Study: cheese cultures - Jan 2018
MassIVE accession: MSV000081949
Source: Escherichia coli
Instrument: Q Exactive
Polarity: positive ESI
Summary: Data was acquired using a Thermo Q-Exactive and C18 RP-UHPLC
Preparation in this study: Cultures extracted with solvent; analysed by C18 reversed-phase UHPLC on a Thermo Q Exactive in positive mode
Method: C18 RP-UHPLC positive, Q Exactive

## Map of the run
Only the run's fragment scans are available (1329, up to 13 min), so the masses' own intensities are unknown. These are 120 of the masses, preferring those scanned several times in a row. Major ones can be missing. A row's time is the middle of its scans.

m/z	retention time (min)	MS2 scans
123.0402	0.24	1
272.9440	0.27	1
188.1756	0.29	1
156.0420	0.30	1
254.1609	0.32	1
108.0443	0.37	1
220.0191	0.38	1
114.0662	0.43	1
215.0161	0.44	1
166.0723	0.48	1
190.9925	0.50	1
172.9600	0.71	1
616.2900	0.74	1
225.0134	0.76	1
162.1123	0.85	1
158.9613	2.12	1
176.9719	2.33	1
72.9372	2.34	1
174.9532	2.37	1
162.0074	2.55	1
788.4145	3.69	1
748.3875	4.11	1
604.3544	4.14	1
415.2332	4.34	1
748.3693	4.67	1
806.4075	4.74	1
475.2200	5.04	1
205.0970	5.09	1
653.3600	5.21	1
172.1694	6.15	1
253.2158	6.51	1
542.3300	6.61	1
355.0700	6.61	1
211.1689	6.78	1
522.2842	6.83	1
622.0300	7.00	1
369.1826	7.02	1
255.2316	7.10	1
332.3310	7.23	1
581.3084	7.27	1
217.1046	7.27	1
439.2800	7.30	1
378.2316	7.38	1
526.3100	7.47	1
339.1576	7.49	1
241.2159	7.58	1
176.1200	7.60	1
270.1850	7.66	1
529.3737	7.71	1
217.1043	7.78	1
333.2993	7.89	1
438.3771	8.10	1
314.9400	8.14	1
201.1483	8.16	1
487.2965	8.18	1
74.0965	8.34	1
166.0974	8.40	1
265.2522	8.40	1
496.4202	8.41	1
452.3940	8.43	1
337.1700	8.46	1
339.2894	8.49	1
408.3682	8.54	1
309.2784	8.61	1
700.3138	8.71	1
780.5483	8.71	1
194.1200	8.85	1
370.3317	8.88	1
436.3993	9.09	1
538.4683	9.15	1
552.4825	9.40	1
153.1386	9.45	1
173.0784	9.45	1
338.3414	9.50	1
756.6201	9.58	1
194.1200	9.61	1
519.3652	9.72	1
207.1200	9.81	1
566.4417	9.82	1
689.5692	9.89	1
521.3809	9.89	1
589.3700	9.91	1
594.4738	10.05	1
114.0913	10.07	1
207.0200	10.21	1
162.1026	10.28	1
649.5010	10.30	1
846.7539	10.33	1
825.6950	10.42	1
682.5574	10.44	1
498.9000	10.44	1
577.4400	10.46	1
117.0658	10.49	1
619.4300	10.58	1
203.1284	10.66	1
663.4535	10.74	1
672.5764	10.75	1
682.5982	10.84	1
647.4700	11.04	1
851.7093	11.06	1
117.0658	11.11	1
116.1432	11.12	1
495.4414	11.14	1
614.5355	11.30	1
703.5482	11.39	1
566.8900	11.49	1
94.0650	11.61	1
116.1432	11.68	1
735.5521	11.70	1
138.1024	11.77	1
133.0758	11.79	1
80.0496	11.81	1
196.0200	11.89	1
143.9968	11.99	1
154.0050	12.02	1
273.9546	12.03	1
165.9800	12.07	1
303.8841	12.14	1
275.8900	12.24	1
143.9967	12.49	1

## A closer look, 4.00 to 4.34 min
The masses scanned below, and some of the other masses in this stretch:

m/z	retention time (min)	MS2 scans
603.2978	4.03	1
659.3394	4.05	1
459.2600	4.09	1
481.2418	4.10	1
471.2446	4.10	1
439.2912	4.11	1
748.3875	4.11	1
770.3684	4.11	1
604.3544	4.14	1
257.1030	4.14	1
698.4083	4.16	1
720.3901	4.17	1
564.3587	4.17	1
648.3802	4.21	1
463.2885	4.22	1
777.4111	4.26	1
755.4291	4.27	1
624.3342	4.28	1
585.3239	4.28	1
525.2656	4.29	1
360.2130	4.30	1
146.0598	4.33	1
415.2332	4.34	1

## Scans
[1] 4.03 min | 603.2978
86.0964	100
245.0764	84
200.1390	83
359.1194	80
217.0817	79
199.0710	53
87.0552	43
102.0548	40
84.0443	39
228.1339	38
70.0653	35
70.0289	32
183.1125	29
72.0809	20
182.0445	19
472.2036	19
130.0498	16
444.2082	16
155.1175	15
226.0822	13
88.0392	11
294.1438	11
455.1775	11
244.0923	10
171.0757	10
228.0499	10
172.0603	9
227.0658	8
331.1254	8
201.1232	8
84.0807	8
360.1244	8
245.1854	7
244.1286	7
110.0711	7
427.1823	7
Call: Ion C25H43N6O11+, likely [M+H]+ of C25H42N6O11; structure open.
Assigned peaks: 70.0289 = C3H4NO+ | 70.0653 = C4H8N+ | 72.0809 = C4H10N+ | 84.0443 = C4H6NO+ | 84.0807 = C5H10N+ | 86.0964 = C5H12N+ | 87.0552 = C3H7N2O+ | 88.0392 = C3H6NO2+ | 102.0548 = C4H8NO2+ | 110.0711 = C5H8N3+ | 130.0498 = C5H8NO3+ | 155.1175 = C8H15N2O+ | 171.0757 = C7H11N2O3+ | 172.0603 = C7H10NO4+ | 182.0445 = C8H8NO4+ | 183.1125 = C9H15N2O2+ | 199.0710 = C8H11N2O4+ | 200.1390 = C9H18N3O2+ | 201.1232 = C9H17N2O3+ | 217.0817 = C8H13N2O5+ | 226.0822 = C9H12N3O4+ | 227.0658 = C9H11N2O5+ | 228.0499 = C9H10NO6+ | 228.1339 = C10H18N3O3+ | 244.0923 = C9H14N3O5+ | 244.1286 = C10H18N3O4+ | 245.0764 = C9H13N2O6+ | 245.1854 = C12H25N2O3+ | 294.1438 = C14H20N3O4+ | 331.1254 = C12H19N4O7+ | 359.1194 = C13H19N4O8+ | 427.1823 = C18H27N4O8+ | 444.2082 = C18H30N5O8+ | 455.1775 = C19H27N4O9+ | 472.2036 = C19H30N5O9+

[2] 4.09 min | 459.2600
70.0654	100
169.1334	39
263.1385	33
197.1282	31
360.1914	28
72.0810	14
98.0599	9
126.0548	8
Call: Ion C24H35N4O5+, likely [M+H]+ of C24H34N4O5; structure open.
Candidates for C24H34N4O5 [M+H]+, with the chance of each: CC(C)C(N)C(=O)N1CCCC1C(=O)N1CCCC1C(=O)NC(Cc1ccccc1)C(=O)O (in silico): 0.22 | something else: 0.78
Assigned peaks: 70.0654 = C4H8N+ | 72.0810 = C4H10N+ | 98.0599 = C5H8NO+ | 126.0548 = C6H8NO2+ | 169.1334 = C9H17N2O+ | 197.1282 = C10H17N2O2+ | 263.1385 = C14H19N2O3+ | 360.1914 = C19H26N3O4+ loss of C5H9NO

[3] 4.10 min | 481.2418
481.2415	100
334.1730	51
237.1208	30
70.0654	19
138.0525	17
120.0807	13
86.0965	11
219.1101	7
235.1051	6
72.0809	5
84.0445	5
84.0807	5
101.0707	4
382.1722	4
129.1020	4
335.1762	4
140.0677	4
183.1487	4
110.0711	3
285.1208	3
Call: Comes out with scan 2, and together they fit one molecule, C24H34N4O5, as [M+H]+ there and [M+Na]+ here. That would make the ion C24H34N4NaO5+.
Candidates for C24H34N4O5 [M+Na]+, with the chance of each: CC(C)C(N)C(=O)N1CCCC1C(=O)N1CCCC1C(=O)NC(Cc1ccccc1)C(=O)O (in silico): 0.22 | something else: 0.78
Assigned peaks: 70.0654 = C4H8N+ | 72.0809 = C4H10N+ | 84.0445 = C4H6NO+ | 84.0807 = C5H10N+ | 86.0965 = C5H12N+ | 101.0707 = C4H9N2O+ | 110.0711 = C5H8N3+ | 120.0807 = C8H10N+ | 129.1020 = C6H13N2O+ | 138.0525 = C5H9NNaO2+ | 140.0677 = C5H11NNaO2+ | 183.1487 = C10H19N2O+ | 219.1101 = C10H16N2NaO2+ | 235.1051 = C10H16N2NaO3+ | 237.1208 = C10H18N2NaO3+ | 285.1208 = C14H18N2NaO3+ | 334.1730 = C15H25N3NaO4+ | 382.1722 = C19H25N3NaO4+ loss of C5H9NO | 481.2415 = C24H34N4NaO5+ (precursor)

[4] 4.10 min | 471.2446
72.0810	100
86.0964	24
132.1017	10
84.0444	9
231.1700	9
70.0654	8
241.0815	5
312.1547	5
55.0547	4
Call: Ion formula C21H35N4O8+; adduct and structure open.
Assigned peaks: 55.0547 = C4H7+ | 70.0654 = C4H8N+ | 72.0810 = C4H10N+ | 84.0444 = C4H6NO+ | 86.0964 = C5H12N+ | 132.1017 = C6H14NO2+ | 231.1700 = C11H23N2O3+ | 241.0815 = C10H13N2O5+ | 312.1547 = C14H22N3O5+

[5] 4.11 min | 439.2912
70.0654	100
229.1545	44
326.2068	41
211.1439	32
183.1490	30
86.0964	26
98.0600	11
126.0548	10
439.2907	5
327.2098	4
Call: Ion C22H39N4O5+, likely [M+H]+ of C22H38N4O5; structure open.
Candidates for C22H38N4O5 [M+H]+, with the chance of each: CC(C)CC(N)C(=O)N1CCCC1C(=O)N1CCCC1C(=O)NC(CC(C)C)C(=O)O: 0.04 | CCC(C)C(NC(=O)C1CCCN1C(=O)C1CCCN1C(=O)C(N)CC(C)C)C(=O)O (in silico): 0.04 | CCC(C)C(N)C(=O)N1CCCC1C(=O)N1CCCC1C(=O)NC(C(=O)O)C(C)CC (in silico): 0.03 | CCC(C)C(N)C(=O)N1CCCC1C(=O)N1CCCC1C(=O)NC(CC(C)C)C(=O)O (in silico): 0.03 | something else: 0.86
Assigned peaks: 70.0654 = C4H8N+ | 86.0964 = C5H12N+ | 98.0600 = C5H8NO+ | 126.0548 = C6H8NO2+ | 183.1490 = C10H19N2O+ | 211.1439 = C11H19N2O2+ | 229.1545 = C11H21N2O3+ | 326.2068 = C16H28N3O4+ | 439.2907 = C22H39N4O5+ (precursor)

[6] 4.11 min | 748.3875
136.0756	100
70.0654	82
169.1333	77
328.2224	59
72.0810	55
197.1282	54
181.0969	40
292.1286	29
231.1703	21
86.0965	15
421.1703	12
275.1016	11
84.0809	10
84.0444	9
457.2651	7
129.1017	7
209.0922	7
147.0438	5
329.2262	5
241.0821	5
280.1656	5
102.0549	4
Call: [M+H]+ of C35H53N7O11; a weak lead is CC(C)CC(NC(=O)C(NC(=O)C1CCCN1C(=O)C(CCC(=O)O)NC(=O)C(CCC(N)=O)NC(=O)C(N)Cc1ccc(O)cc1)C(C)C)C(=O)O or something close to it.
Assigned peaks: 70.0654 = C4H8N+ | 72.0810 = C4H10N+ | 84.0444 = C4H6NO+ | 84.0809 = C5H10N+ | 86.0965 = C5H12N+ | 102.0549 = C4H8NO2+ | 129.1017 = C6H13N2O+ | 136.0756 = C8H10NO+ | 147.0438 = C9H7O2+ | 169.1333 = C9H17N2O+ | 181.0969 = C9H13N2O2+ | 197.1282 = C10H17N2O2+ | 209.0922 = C10H13N2O3+ | 231.1703 = C11H23N2O3+ | 275.1016 = C14H15N2O4+ | 280.1656 = C14H22N3O3+ | 292.1286 = C14H18N3O4+ | 328.2224 = C16H30N3O4+

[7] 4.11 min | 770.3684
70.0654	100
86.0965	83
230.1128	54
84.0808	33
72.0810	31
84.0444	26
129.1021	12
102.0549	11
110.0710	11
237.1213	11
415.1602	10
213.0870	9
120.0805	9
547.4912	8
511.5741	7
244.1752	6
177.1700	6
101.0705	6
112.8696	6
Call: Appears at about the same time as scan 6, and together they fit one molecule, C35H53N7O11, as [M+H]+ there and [M+Na]+ here. The ion is then C35H53N7NaO11+.
Assigned peaks: 70.0654 = C4H8N+ | 72.0810 = C4H10N+ | 84.0444 = C4H6NO+ | 84.0808 = C5H10N+ | 86.0965 = C5H12N+ | 101.0705 = C4H9N2O+ | 102.0549 = C4H8NO2+ | 110.0710 = C5H8N3+ | 120.0805 = C8H10N+ | 129.1021 = C6H13N2O+ | 177.1700 = C7H21N4O+ | 213.0870 = C9H13N2O4+ | 237.1213 = C10H18N2NaO3+ | 244.1752 = C8H23N5NaO2+

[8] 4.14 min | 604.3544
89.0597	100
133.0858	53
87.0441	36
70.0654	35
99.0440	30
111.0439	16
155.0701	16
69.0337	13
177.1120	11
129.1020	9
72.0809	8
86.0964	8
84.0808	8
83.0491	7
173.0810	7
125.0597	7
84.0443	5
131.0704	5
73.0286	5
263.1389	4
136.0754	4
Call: Tentative composition C26H54NO14+.
Assigned peaks: 69.0337 = C4H5O+ | 73.0286 = C3H5O2+ | 83.0491 = C5H7O+ | 87.0441 = C4H7O2+ | 89.0597 = C4H9O2+ | 99.0440 = C5H7O2+ | 111.0439 = C6H7O2+ | 125.0597 = C7H9O2+ | 131.0704 = C6H11O3+ | 133.0858 = C6H13O3+ | 155.0701 = C8H11O3+ | 173.0810 = C8H13O4+ | 177.1120 = C8H17O4+

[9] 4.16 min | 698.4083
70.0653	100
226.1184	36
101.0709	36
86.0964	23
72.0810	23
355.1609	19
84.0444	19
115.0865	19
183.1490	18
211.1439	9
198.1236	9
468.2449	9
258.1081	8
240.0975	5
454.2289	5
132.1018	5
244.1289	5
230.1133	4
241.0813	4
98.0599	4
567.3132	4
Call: Ion C32H56N7O10+, likely [M+H]+ of C32H55N7O10; structure open. Class: Carboxylic acids and derivatives.
Assigned peaks: 70.0653 = C4H8N+ | 72.0810 = C4H10N+ | 84.0444 = C4H6NO+ | 86.0964 = C5H12N+ | 98.0599 = C5H8NO+ | 101.0709 = C4H9N2O+ | 115.0865 = C5H11N2O+ | 132.1018 = C6H14NO2+ | 183.1490 = C10H19N2O+ | 198.1236 = C9H16N3O2+ | 211.1439 = C11H19N2O2+ | 226.1184 = C10H16N3O3+ | 230.1133 = C9H16N3O4+ | 240.0975 = C10H14N3O4+ | 241.0813 = C10H13N2O5+ | 244.1289 = C10H18N3O4+ | 258.1081 = C10H16N3O5+ | 454.2289 = C20H32N5O7+ | 468.2449 = C21H34N5O7+ | 567.3132 = C26H43N6O8+

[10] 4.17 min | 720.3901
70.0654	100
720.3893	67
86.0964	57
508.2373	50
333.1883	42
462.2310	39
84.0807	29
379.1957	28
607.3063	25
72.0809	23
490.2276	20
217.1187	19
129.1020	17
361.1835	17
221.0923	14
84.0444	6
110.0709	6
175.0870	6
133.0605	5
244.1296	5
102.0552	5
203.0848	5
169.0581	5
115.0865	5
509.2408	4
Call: Elutes with scan 9, and the two masses fit one molecule, C32H55N7O10, as [M+H]+ there and [M+Na]+ here. So this ion is probably C32H55N7NaO10+.
Assigned peaks: 70.0654 = C4H8N+ | 72.0809 = C4H10N+ | 84.0444 = C4H6NO+ | 84.0807 = C5H10N+ | 86.0964 = C5H12N+ | 102.0552 = C4H8NO2+ | 110.0709 = C5H8N3+ | 115.0865 = C5H11N2O+ | 129.1020 = C6H13N2O+ | 133.0605 = C4H9N2O3+ | 169.0581 = C5H10N2NaO3+ | 175.0870 = C10H11N2O+ | 203.0848 = C16H11+ | 221.0923 = C11H13N2O3+ | 720.3893 = C32H55N7NaO10+ (precursor)

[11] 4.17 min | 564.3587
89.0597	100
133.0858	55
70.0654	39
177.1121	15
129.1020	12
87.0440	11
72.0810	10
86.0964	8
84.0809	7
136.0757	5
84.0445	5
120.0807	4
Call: Ion formula C24H54NO13+; adduct and structure open.
Assigned peaks: 87.0440 = C4H7O2+ | 89.0597 = C4H9O2+ | 133.0858 = C6H13O3+ | 177.1121 = C8H17O4+

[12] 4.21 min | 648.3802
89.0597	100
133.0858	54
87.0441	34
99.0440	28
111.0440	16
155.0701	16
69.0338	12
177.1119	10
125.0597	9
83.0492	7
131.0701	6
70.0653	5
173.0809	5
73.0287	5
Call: Ion C28H58NO15+, likely [M+NH4]+ of C28H54O15; structure open.
Candidates for C28H54O15 [M+NH4]+, with the chance of each: OCCOCCOCCOCCOCCOCCOC1COC2C(OCCOCCOCCOCCOCCO)COC12 (in silico): 0.14 | something else: 0.86
Assigned peaks: 69.0338 = C4H5O+ | 73.0287 = C3H5O2+ | 83.0492 = C5H7O+ | 87.0441 = C4H7O2+ | 89.0597 = C4H9O2+ | 99.0440 = C5H7O2+ | 111.0440 = C6H7O2+ | 125.0597 = C7H9O2+ | 131.0701 = C6H11O3+ | 133.0858 = C6H13O3+ | 155.0701 = C8H11O3+ | 173.0809 = C8H13O4+ | 177.1119 = C8H17O4+

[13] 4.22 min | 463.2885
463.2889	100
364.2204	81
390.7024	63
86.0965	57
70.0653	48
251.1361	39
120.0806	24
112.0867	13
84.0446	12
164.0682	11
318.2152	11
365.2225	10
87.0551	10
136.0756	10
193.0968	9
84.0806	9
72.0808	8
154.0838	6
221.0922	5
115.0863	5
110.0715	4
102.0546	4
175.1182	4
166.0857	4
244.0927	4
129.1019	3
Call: Ion C22H40N4NaO5+, likely [M+Na]+ of C22H40N4O5; structure open.
Assigned peaks: 70.0653 = C4H8N+ | 72.0808 = C4H10N+ | 84.0446 = C4H6NO+ | 84.0806 = C5H10N+ | 86.0965 = C5H12N+ | 87.0551 = C3H7N2O+ | 102.0546 = C4H8NO2+ | 110.0715 = C5H8N3+ | 112.0867 = C5H10N3+ | 115.0863 = C5H11N2O+ | 120.0806 = C8H10N+ | 129.1019 = C6H13N2O+ | 136.0756 = C8H10NO+ | 154.0838 = C6H13NNaO2+ | 164.0682 = C7H11NNaO2+ | 166.0857 = C9H12NO2+ | 175.1182 = C6H15N4O2+ | 193.0968 = C10H13N2O2+ | 221.0922 = C11H13N2O3+ | 244.0927 = C9H14N3O5+ | 318.2152 = C16H29N3NaO2+ | 364.2204 = C17H31N3NaO4+ loss of C5H9NO | 463.2889 = C22H40N4NaO5+ (precursor)

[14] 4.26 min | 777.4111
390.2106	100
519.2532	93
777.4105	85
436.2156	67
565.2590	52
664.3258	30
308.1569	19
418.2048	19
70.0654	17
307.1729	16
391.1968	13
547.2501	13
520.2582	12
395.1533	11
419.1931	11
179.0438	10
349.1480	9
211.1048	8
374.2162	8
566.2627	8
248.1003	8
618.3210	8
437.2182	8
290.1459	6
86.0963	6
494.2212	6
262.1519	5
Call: Ion C34H58N8NaO11+, likely [M+Na]+ of C34H58N8O11; structure open.
Assigned peaks: 70.0654 = C4H8N+ | 86.0963 = C5H12N+ | 179.0438 = C6H5N5O2+• | 248.1003 = C10H15N3NaO3+ | 290.1459 = C10H20N5O5+ | 618.3210 = C27H45N7NaO8+ | 664.3258 = C28H47N7NaO10+ | 777.4105 = C34H58N8NaO11+ (precursor)

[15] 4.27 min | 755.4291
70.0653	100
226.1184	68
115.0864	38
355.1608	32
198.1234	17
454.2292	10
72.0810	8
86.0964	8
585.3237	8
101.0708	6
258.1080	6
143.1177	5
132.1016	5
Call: Elutes with scan 14, and the two masses fit one molecule, C34H58N8O11, as [M+Na]+ there and [M+H]+ here. The ion is then C34H59N8O11+.
Assigned peaks: 70.0653 = C4H8N+ | 72.0810 = C4H10N+ | 86.0964 = C5H12N+ | 101.0708 = C4H9N2O+ | 115.0864 = C5H11N2O+ | 132.1016 = C6H14NO2+ | 143.1177 = C7H15N2O+ | 198.1234 = C9H16N3O2+ | 226.1184 = C10H16N3O3+ | 258.1080 = C10H16N3O5+ | 585.3237 = C26H45N6O9+

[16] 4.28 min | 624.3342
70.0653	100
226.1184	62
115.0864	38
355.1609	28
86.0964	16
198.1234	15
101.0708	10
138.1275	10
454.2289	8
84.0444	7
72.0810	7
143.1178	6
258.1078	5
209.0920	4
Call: Ion C28H46N7O9+, likely [M+H]+ of C28H45N7O9; structure open. Class: Carboxylic acids and derivatives.
Candidates for C28H45N7O9 [M+H]+, with the chance of each: CCC(C)C1NC(=O)CNC(=O)C(C(C)C)NC(=O)C(CCC(=O)O)NC(=O)C(CCC(N)=O)NC(=O)C2CCCN2C1=O (in silico): 0.12 | something else: 0.88
Assigned peaks: 70.0653 = C4H8N+ | 72.0810 = C4H10N+ | 84.0444 = C4H6NO+ | 86.0964 = C5H12N+ | 101.0708 = C4H9N2O+ | 115.0864 = C5H11N2O+ | 138.1275 = C9H16N+ | 143.1178 = C7H15N2O+ | 198.1234 = C9H16N3O2+ | 209.0920 = C10H13N2O3+ | 226.1184 = C10H16N3O3+ | 258.1078 = C10H16N3O5+ | 355.1609 = C15H23N4O6+ | 454.2289 = C20H32N5O7+

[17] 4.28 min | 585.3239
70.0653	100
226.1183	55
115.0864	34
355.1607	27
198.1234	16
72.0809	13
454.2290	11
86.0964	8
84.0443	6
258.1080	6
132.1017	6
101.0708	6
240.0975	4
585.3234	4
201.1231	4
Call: Ion C26H45N6O9+, likely [M+H]+ of C26H44N6O9; structure open.
Assigned peaks: 70.0653 = C4H8N+ | 72.0809 = C4H10N+ | 84.0443 = C4H6NO+ | 86.0964 = C5H12N+ | 101.0708 = C4H9N2O+ | 115.0864 = C5H11N2O+ | 132.1017 = C6H14NO2+ | 198.1234 = C9H16N3O2+ | 201.1231 = C9H17N2O3+ | 226.1183 = C10H16N3O3+ | 240.0975 = C10H14N3O4+ | 258.1080 = C10H16N3O5+ | 355.1607 = C15H23N4O6+ | 454.2290 = C20H32N5O7+ | 585.3234 = C26H45N6O9+ (precursor)

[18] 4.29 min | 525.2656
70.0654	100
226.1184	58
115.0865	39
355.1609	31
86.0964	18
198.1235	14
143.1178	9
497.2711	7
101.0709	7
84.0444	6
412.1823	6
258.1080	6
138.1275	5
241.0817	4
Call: Ion C23H37N6O8+, likely [M+H]+ of C23H36N6O8; structure open.
Candidates for C23H36N6O8 [M+H]+, with the chance of each: CCC(C)C1NC(=O)CNC(=O)C(CCC(=O)O)NC(=O)C(CCC(N)=O)NC(=O)C2CCCN2C1=O (in silico): 0.10 | something else: 0.90
Assigned peaks: 70.0654 = C4H8N+ | 84.0444 = C4H6NO+ | 86.0964 = C5H12N+ | 101.0709 = C4H9N2O+ | 115.0865 = C5H11N2O+ | 138.1275 = C9H16N+ | 143.1178 = C7H15N2O+ | 198.1235 = C9H16N3O2+ | 226.1184 = C10H16N3O3+ | 241.0817 = C10H13N2O5+ | 258.1080 = C10H16N3O5+ | 355.1609 = C15H23N4O6+ | 412.1823 = C17H26N5O7+ | 497.2711 = C22H37N6O7+ loss of CO

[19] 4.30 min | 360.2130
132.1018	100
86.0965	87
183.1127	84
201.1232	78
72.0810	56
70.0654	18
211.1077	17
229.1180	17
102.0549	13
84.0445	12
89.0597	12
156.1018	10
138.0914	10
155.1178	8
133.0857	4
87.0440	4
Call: [M+H]+ of C16H29N3O6; a weak lead is Glu-Val-Leu, CC(C)CC(NC(=O)C(NC(=O)C(N)CCC(=O)O)C(C)C)C(=O)O or something close to it.
Candidates for C16H29N3O6 [M+H]+, with the chance of each: Glu-Val-Leu, CC(C)CC(NC(=O)C(NC(=O)C(N)CCC(=O)O)C(C)C)C(=O)O: 0.19 | Glu-Val-Ile, CCC(C)C(NC(=O)C(NC(=O)C(N)CCC(=O)O)C(C)C)C(=O)O: 0.05 | something else: 0.76
Assigned peaks: 70.0654 = C4H8N+ | 72.0810 = C4H10N+ | 84.0445 = C4H6NO+ | 86.0965 = C5H12N+ | 87.0440 = C4H7O2+ | 89.0597 = C4H9O2+ | 102.0549 = C4H8NO2+ | 132.1018 = C6H14NO2+ | 133.0857 = C6H13O3+ | 138.0914 = C8H12NO+ | 155.1178 = C8H15N2O+ | 156.1018 = C8H14NO2+ | 183.1127 = C9H15N2O2+ | 201.1232 = C9H17N2O3+ | 211.1077 = C10H15N2O3+ | 229.1180 = C10H17N2O4+

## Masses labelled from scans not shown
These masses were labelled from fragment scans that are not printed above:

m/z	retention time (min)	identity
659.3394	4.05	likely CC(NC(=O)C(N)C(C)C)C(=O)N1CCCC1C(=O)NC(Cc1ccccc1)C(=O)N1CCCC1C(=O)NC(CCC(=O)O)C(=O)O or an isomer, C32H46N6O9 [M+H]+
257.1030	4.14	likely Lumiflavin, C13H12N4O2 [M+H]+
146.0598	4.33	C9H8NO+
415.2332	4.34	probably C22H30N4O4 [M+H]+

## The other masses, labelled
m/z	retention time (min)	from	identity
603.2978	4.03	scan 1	probably C25H42N6O11 [M+H]+
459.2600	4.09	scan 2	probably C24H34N4O5 [M+H]+
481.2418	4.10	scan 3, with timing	probably [M+Na]+ of the molecule that gives 459.2600 (C24H34N4O5)
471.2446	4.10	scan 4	C21H35N4O8+
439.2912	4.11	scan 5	probably C22H38N4O5 [M+H]+
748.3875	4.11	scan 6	tentatively CC(C)CC(NC(=O)C(NC(=O)C1CCCN1C(=O)C(CCC(=O)O)NC(=O)C(CCC(N)=O)NC(=O)C(N)Cc1ccc(O)cc1)C(C)C)C(=O)O or an isomer, C35H53N7O11 [M+H]+
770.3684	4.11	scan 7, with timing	probably [M+Na]+ of the molecule that gives 748.3875 (C35H53N7O11)
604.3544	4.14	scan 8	tentatively C26H54NO14+
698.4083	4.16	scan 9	probably C32H55N7O10 [M+H]+
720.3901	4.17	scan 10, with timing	probably [M+Na]+ of the molecule that gives 698.4083 (C32H55N7O10)
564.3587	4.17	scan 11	C24H54NO13+
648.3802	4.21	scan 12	probably C28H54O15 [M+NH4]+
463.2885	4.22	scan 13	probably C22H40N4O5 [M+Na]+
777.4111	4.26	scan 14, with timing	probably [M+Na]+ of the molecule that gives 755.4291 (C34H58N8O11)
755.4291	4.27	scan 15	probably C34H58N8O11 [M+H]+
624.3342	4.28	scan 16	probably C28H45N7O9 [M+H]+
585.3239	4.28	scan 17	probably C26H44N6O9 [M+H]+
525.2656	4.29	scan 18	probably C23H36N6O8 [M+H]+
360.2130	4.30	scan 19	tentatively Glu-Val-Leu or an isomer, C16H29N3O6 [M+H]+

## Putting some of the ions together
- At 4.09 min, 2 masses probably come from one molecule, C24H34N4O5: 459.2600 [M+H]+ and 481.2418 [M+Na]+.
- At 4.11 min, 2 masses probably come from one molecule, tentatively CC(C)CC(NC(=O)C(NC(=O)C1CCCN1C(=O)C(CCC(=O)O)NC(=O)C(CCC(N)=O)NC(=O)C(N)Cc1ccc(O)cc1)C(C)C)C(=O)O or an isomer (C35H53N7O11): 748.3875 [M+H]+ and 770.3684 [M+Na]+.
- At 4.16 min, 2 masses probably come from one molecule, C32H55N7O10: 698.4083 [M+H]+ and 720.3901 [M+Na]+.
- At 4.27 min, 2 masses probably come from one molecule, C34H58N8O11: 755.4291 [M+H]+ and 777.4111 [M+Na]+.